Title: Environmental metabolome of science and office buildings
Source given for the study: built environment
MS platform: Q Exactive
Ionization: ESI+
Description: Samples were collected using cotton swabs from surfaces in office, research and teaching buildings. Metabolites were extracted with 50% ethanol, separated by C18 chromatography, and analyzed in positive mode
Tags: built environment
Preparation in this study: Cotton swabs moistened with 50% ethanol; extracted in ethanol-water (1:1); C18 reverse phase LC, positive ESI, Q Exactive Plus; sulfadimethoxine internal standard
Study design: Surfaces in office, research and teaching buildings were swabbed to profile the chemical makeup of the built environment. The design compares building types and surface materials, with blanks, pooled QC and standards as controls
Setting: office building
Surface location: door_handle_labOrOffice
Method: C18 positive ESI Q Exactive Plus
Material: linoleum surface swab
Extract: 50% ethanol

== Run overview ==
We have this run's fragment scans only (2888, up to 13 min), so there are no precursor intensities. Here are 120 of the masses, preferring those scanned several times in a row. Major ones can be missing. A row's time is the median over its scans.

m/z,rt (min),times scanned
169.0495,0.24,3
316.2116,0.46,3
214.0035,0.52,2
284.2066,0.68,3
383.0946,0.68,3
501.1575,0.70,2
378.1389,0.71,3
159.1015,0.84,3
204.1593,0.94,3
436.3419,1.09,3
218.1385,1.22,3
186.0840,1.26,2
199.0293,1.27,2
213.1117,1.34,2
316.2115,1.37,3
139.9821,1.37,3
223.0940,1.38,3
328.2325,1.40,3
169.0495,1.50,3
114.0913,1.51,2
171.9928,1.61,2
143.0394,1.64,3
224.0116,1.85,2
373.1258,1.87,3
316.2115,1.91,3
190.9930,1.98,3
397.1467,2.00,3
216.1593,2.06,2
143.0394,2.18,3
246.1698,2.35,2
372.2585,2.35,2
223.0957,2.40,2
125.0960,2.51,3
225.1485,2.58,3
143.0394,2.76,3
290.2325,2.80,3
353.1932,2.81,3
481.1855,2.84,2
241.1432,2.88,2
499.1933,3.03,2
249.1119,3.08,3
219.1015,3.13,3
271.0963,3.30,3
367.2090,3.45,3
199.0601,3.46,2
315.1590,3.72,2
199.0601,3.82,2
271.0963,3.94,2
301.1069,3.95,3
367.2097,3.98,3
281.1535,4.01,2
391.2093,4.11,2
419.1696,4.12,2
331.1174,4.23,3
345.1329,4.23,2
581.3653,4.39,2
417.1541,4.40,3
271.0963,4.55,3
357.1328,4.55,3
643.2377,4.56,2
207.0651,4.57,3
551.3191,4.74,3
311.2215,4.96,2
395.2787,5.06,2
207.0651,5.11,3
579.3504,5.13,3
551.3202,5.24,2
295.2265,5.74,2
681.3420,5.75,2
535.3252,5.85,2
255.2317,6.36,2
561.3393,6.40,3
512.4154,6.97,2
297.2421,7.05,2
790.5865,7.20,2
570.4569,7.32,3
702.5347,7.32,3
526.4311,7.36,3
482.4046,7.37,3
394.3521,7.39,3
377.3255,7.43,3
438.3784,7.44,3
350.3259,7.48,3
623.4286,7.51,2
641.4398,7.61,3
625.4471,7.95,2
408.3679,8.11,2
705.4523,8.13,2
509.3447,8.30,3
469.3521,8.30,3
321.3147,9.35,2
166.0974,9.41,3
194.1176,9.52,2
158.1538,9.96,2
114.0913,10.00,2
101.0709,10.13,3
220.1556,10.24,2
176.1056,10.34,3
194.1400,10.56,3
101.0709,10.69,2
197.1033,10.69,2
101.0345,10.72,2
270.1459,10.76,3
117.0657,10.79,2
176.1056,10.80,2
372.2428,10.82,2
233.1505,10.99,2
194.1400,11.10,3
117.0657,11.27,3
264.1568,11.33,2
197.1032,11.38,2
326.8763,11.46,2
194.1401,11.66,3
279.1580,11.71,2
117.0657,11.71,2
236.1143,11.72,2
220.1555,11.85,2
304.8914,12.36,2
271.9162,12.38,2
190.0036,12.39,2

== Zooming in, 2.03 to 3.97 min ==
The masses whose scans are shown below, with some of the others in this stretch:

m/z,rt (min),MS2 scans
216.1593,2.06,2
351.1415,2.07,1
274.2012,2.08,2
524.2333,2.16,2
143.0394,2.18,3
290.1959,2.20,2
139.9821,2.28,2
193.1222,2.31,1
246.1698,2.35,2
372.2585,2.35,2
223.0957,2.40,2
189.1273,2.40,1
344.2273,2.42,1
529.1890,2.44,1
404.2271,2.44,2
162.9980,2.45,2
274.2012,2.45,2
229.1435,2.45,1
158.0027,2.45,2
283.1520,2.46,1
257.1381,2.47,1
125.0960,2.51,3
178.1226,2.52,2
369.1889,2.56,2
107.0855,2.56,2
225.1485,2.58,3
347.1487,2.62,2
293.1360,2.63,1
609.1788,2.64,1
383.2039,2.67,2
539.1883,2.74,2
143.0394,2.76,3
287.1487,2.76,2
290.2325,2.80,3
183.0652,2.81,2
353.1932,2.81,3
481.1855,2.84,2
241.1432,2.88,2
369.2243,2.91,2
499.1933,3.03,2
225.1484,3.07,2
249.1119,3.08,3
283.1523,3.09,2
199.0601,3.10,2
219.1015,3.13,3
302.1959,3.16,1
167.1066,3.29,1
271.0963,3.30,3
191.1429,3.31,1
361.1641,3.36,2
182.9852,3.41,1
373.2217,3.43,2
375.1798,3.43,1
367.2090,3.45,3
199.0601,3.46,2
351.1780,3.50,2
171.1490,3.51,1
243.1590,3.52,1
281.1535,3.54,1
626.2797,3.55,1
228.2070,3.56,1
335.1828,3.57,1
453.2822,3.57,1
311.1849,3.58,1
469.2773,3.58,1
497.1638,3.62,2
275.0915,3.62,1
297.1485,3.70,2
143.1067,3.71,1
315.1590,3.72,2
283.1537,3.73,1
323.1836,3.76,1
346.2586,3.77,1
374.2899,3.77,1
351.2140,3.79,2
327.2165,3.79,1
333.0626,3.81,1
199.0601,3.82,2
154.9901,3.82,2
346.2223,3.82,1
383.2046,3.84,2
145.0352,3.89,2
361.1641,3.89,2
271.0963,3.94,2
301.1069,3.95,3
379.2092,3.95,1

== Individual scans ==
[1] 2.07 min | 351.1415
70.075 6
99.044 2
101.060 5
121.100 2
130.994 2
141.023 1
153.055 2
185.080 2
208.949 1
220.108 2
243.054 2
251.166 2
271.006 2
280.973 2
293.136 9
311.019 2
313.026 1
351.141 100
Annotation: Fragment formulas: 293.136 C14H22NaO5+, 185.080 C9H13O4+, 153.055 C8H9O3+, 130.994 C2H4NaO5+, 101.060 C5H9O2+, 99.044 C5H7O2+. Ion formula probably C16H24NaO7+.

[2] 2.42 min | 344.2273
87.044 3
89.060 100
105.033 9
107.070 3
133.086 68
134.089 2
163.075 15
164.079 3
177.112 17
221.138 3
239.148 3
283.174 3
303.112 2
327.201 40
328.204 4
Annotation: [M+NH4]+ of C14H30O8: heptaethylene glycol, OCCOCCOCCOCCOCCOCCOCCO. Class: Organooxygen compounds.
Possible structures for C14H30O8 [M+NH4]+ (probability): 0.95 heptaethylene glycol, OCCOCCOCCOCCOCCOCCOCCO | 0.05 other

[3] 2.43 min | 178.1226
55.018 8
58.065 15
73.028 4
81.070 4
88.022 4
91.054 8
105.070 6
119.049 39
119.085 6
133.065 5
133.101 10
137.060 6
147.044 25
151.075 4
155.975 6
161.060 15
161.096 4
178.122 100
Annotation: The ion is C11H16NO+.
Possible structures for C11H16NO [M]+ (probability): 0.33 trimethyl(phenacyl)azanium, C[N+](C)(C)CC(=O)c1ccccc1 | 0.67 other

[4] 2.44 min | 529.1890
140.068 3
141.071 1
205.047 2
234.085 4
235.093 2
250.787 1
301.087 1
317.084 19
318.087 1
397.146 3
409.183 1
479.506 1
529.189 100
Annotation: Peaks explained: 397.146 C17H26NaO9+, 317.084 C11H18NaO9+. C22H34NaO13+; most likely C22H34O13 as [M+Na]+. No structure assigned.

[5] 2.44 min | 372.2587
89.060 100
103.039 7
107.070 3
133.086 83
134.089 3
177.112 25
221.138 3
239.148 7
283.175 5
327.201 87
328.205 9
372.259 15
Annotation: C16H38NO8+; most likely C16H34O8 as [M+NH4]+. No structure assigned. Class: Organooxygen compounds.
Possible structures for C16H34O8 [M+NH4]+ (probability): 0.20 CCOCCOCCOCCOCCOCCOCCOCCO | 0.80 other

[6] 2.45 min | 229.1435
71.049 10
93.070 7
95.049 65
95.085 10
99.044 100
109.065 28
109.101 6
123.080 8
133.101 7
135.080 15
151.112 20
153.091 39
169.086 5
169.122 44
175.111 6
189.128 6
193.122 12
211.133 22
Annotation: The ion is C12H21O4+.

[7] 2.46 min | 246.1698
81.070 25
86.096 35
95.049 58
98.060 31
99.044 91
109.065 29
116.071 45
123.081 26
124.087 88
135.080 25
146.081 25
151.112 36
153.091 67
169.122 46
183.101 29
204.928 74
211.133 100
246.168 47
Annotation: The ion is C12H24NO4+.

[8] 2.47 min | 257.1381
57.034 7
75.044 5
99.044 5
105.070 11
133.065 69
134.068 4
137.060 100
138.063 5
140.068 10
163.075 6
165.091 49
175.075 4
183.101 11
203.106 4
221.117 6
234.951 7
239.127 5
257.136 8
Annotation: The ion is C13H21O5+.

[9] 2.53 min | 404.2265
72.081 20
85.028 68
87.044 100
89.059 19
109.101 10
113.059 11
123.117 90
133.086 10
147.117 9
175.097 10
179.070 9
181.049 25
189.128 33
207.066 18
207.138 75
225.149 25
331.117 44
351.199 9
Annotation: C19H34NO8+; most likely C19H30O8 as [M+NH4]+. No structure assigned. Class: Prenol lipids.
Possible structures for C19H30O8 [M+NH4]+ (probability): 0.22 CC(=O)C=C(O)C1=C(C)CC(OC2OC(CO)C(O)C(O)C2O)CC1(C)C | 0.08 CC(=O)C=CC12OC1(C)CC(OC1OC(CO)C(O)C(O)C1O)CC2(C)C | 0.06 Sonchuionoside C, CC(=O)C=CC1=C(C)C(O)C(OC2OC(CO)C(O)C(O)C2O)CC1(C)C | 0.04 Citroside A, CC(=O)C=C=C1C(C)(C)CC(O)CC1(C)OC1OC(CO)C(O)C(O)C1O | 0.60 other

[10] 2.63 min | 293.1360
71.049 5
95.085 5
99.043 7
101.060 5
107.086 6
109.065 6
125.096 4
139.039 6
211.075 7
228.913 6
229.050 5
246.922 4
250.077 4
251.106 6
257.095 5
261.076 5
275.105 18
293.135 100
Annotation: C14H22NaO5+; most likely C14H22O5 as [M+Na]+. No structure assigned. A better scan would help confirm this.

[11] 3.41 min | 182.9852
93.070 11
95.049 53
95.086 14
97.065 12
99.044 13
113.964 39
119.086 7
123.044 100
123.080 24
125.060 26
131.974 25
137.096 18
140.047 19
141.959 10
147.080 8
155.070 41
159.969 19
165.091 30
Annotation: Probably not a sample metabolite as such: iron adduct ion, FeC5H7N2O2+. A better scan would help confirm this.

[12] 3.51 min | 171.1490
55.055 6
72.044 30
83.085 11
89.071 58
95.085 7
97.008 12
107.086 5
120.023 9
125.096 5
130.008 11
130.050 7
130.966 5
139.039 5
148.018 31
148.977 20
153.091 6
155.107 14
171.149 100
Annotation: Fragment formulas: 89.071 C3H9N2O+, 83.085 C6H11+, 72.044 C3H6NO+. [M+H]+ of C9H18N2O; a weak lead is 3-Cyclohexyl-1,1-dimethylurea, CN(C)C(=O)NC1CCCCC1 or something close to it.
Possible structures for C9H18N2O [M+H]+ (probability): 0.47 3-Cyclohexyl-1,1-dimethylurea, CN(C)C(=O)NC1CCCCC1 | 0.53 other

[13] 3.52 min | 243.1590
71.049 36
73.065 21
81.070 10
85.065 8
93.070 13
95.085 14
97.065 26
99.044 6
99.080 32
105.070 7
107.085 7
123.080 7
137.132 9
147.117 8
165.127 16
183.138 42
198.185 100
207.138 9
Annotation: Losses from the precursor: C2H4O2 to 183.138. C13H23O4+; most likely C13H22O4 as [M+H]+. No structure assigned.

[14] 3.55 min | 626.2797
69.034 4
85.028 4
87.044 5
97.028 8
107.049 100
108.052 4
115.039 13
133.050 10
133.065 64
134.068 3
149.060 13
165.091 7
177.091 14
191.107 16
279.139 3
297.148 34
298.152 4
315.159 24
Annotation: C30H44NO13+; most likely C30H40O13 as [M+NH4]+. No structure assigned. Class: Diarylheptanoids.
Possible structures for C30H40O13 [M+NH4]+ (probability): 0.05 O=C(CCc1ccc(O)cc1)CC(CCc1ccc(O)cc1)OC1OC(CO)C(O)C(O)C1OC1OCC(O)(CO)C1O | 0.04 O=C(CCc1ccc(O)cc1)CC(CCc1ccc(O)cc1)OC1OC(COC2OC(CO)C(O)C2O)C(O)C(O)C1O | 0.04 O=C(CCc1ccc(O)cc1)CC(CCc1ccc(O)cc1)OC1OC(COC2OCC(O)(CO)C2O)C(O)C(O)C1O | 0.03 O=C(CCc1ccc(O)cc1)CC(CCc1ccc(O)cc1)OC1OCC(O)C(OC2OC(CO)C(O)C(O)C2O)C1O | 0.84 other

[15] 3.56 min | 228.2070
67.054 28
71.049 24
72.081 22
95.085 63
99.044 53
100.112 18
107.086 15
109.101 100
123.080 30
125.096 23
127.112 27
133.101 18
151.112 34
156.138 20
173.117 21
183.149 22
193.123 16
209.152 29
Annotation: Losses from the precursor: C2H7N to 183.149. Ion formula probably C12H26N3O+. This spectrum alone may not be enough to confirm it.

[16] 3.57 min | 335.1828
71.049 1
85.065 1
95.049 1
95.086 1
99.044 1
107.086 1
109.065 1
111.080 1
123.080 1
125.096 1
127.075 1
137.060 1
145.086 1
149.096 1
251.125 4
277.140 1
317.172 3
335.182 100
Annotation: Losses from the precursor: H2O to 317.172. C17H28NaO5+; most likely C17H28O5 as [M+Na]+. No structure assigned. A better scan would help confirm this.

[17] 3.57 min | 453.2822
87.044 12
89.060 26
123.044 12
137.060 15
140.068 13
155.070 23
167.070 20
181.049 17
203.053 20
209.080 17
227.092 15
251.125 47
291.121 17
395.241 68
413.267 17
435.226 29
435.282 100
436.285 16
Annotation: By mass alone: 155.070 C8H11O3+, 137.060 C8H9O2+, 123.044 C7H7O2+, 89.060 C4H9O2+, 87.044 C4H7O2+. Possible markers: 89.060 (polyethylene glycol unit).

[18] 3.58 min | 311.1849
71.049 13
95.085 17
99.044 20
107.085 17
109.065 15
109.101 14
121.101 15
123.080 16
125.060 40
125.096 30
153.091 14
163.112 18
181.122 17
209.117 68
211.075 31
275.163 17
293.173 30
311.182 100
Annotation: Probably not a sample metabolite as such: calcium adduct ion, CaC11H31N2O5+.

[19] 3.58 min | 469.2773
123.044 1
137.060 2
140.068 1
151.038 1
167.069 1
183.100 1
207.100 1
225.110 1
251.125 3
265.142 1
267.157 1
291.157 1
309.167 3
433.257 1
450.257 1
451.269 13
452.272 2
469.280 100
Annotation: By mass alone: 137.060 C8H9O2+, 123.044 C7H7O2+.

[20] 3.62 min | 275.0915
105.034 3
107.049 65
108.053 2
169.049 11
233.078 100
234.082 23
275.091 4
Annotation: Likely phloretin, O=C(CCc1ccc(O)cc1)c1c(O)cc(O)cc1O (C15H14O5, [M+H]+). Some main peaks are unassigned, so the spectrum may be mixed.

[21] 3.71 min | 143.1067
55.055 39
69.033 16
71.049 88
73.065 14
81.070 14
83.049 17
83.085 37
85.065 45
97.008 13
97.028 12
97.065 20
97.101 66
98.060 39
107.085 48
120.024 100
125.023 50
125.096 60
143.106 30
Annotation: Losses from the precursor: H2O to 125.096, 2 H2O to 107.085, CH2O2 to 97.101, C2H4O2 to 83.085. Assigned ions: 125.096 C8H13O+, 107.085 C8H11+, 97.101 C7H13+, 85.065 C5H9O+, 71.049 C4H7O+, 55.055 C4H7+. The ion is C8H15O2+.

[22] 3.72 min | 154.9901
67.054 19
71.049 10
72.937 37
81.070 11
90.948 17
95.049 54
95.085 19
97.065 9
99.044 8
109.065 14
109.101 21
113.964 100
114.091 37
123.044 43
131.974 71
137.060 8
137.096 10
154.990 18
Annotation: Probably not a sample metabolite as such: iron adduct ion, FeC4H7N2O+.

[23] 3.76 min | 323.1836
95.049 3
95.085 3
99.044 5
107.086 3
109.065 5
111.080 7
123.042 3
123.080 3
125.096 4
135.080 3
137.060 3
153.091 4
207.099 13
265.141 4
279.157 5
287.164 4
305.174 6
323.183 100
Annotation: Losses from the precursor: H2O to 305.174. By mass alone: 125.096 C8H13O+, 111.080 C7H11O+, 109.065 C7H9O+, 107.086 C8H11+, 99.044 C5H7O2+.

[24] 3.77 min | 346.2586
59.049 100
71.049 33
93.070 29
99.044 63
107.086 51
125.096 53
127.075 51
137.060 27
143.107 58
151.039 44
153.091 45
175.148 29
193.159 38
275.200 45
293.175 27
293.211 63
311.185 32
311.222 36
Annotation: Losses from the precursor: H2O + NH3 to 311.222. Assigned ions: 293.211 C18H29O3+, 143.107 C8H15O2+, 99.044 C5H7O2+, 59.049 C3H7O+. C18H36NO5+; most likely C18H32O5 as [M+NH4]+. No structure assigned.

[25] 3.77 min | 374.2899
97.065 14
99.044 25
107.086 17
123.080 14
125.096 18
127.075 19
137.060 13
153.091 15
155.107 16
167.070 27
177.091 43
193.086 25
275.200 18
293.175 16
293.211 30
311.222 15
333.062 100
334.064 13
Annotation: C20H40NO5+; most likely C20H36O5 as [M+NH4]+. No structure assigned. A better scan would help confirm this.

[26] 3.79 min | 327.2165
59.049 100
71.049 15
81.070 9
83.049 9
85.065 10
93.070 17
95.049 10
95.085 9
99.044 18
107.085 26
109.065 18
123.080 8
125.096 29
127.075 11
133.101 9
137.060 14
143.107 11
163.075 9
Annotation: Fragments: 125.096 C8H13O+, 109.065 C7H9O+, 107.085 C8H11+, 59.049 C3H7O+. C18H31O5+; most likely C18H30O5 as [M+H]+. No structure assigned.

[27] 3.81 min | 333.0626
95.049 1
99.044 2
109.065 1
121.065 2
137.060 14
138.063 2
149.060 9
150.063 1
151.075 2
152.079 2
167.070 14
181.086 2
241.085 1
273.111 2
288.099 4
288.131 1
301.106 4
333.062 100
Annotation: Likely Sulfadimethoxine, COc1cc(NS(=O)(=O)c2ccc(N)cc2)nc(OC)n1 (C12H14N4O4S, [M+Na]+). Class: Benzene and substituted derivatives. Another ion of the same compound would help confirm this.

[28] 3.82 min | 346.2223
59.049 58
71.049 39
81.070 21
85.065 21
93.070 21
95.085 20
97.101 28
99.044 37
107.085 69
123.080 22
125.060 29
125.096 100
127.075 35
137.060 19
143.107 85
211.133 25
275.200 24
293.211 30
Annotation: C17H32NO6+; most likely C17H28O6 as [M+NH4]+. No structure assigned.

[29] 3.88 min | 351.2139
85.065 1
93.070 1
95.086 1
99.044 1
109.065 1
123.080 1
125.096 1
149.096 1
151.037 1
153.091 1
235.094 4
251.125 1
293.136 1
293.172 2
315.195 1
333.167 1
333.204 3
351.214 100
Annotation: Appears at about the same time as scan 24, and the two masses fit one molecule, C18H32O5, as [M+NH4]+ there and [M+Na]+ here. That would make the ion C18H32NaO5+.

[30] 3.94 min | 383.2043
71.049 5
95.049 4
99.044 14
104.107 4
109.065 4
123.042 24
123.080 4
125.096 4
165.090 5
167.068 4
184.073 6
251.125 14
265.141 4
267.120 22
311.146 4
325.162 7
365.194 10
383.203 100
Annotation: Losses from the precursor: H2O to 365.194. Ion formula probably C18H32NaO7+. Another ion of the same compound would help confirm this.

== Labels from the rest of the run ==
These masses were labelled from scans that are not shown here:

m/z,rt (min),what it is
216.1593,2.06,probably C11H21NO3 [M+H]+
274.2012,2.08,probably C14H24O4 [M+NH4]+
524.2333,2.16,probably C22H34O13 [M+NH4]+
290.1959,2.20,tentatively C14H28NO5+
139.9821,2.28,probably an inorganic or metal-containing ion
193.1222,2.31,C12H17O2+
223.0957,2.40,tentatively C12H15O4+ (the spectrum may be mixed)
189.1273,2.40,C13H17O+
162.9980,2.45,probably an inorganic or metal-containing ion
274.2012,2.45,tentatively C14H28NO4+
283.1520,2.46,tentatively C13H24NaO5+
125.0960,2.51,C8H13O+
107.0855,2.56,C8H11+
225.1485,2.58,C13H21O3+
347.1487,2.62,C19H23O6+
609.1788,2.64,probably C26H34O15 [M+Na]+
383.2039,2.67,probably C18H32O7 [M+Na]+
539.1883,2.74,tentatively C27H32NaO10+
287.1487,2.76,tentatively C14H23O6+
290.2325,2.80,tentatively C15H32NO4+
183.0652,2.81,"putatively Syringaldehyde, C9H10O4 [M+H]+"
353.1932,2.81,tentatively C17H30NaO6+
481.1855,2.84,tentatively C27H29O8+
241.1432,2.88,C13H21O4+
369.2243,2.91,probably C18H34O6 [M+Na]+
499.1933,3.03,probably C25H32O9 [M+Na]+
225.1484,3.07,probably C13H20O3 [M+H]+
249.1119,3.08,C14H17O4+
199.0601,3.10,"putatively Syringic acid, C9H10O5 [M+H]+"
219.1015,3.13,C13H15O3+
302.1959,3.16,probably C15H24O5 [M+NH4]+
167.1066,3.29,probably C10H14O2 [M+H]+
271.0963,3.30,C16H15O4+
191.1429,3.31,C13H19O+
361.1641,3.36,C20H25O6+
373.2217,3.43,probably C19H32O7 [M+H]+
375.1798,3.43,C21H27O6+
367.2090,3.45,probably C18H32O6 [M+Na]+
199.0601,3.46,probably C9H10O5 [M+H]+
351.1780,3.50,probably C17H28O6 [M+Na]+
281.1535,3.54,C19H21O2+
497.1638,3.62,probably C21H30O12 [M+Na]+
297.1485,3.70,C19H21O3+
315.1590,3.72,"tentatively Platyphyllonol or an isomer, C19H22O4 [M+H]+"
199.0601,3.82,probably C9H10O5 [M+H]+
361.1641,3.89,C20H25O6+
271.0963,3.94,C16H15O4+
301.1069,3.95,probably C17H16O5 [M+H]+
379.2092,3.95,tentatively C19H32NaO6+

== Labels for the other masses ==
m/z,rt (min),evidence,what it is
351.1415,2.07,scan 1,tentatively C16H24NaO7+
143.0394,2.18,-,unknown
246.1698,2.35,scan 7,C12H24NO4+
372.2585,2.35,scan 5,probably C16H34O8 [M+NH4]+
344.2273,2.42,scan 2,"heptaethylene glycol, C14H30O8 [M+NH4]+, usually a lab contaminant"
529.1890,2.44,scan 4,probably C22H34O13 [M+Na]+
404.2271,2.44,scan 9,probably C19H30O8 [M+NH4]+
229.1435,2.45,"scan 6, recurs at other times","C12H21O4+ (perhaps background, or a peak's tail)"
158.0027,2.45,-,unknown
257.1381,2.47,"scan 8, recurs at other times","C13H21O5+ (perhaps background, or a peak's tail)"
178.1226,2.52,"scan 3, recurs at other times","C11H16NO+ (perhaps background, or a peak's tail)"
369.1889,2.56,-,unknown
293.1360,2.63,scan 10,probably C14H22O5 [M+Na]+
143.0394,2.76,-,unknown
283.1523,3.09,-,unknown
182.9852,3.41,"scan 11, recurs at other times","probably an iron adduct ion (perhaps background, or a peak's tail)"
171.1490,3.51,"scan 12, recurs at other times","tentatively 3-Cyclohexyl-1,1-dimethylurea or an isomer, C9H18N2O [M+H]+ (perhaps background, or a peak's tail)"
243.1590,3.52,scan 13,probably C13H22O4 [M+H]+
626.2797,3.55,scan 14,probably C30H40O13 [M+NH4]+
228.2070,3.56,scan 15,tentatively C12H26N3O+
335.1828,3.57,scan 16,probably C17H28O5 [M+Na]+
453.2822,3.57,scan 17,unknown
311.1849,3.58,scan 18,probably a calcium adduct ion
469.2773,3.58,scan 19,unknown
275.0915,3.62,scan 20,"likely phloretin, C15H14O5 [M+H]+ (the spectrum may be mixed)"
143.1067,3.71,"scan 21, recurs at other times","C8H15O2+ (perhaps background, or a peak's tail)"
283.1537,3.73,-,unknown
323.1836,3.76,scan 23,unknown
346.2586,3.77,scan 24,probably C18H32O5 [M+NH4]+
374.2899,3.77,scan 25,probably C20H36O5 [M+NH4]+
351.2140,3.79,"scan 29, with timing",probably [M+Na]+ of the molecule that gives 346.2586 (C18H32O5)
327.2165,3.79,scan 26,probably C18H30O5 [M+H]+
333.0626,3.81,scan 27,"likely Sulfadimethoxine, C12H14N4O4S [M+Na]+, often an added standard"
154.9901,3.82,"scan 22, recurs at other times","probably an iron adduct ion (perhaps background, or a peak's tail)"
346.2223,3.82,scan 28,probably C17H28O6 [M+NH4]+
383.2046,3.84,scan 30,tentatively C18H32NaO7+
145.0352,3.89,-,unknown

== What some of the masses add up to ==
- At 3.77 min, 2 masses probably come from one molecule, C18H32O5: 346.2586 [M+NH4]+ and 351.2140 [M+Na]+.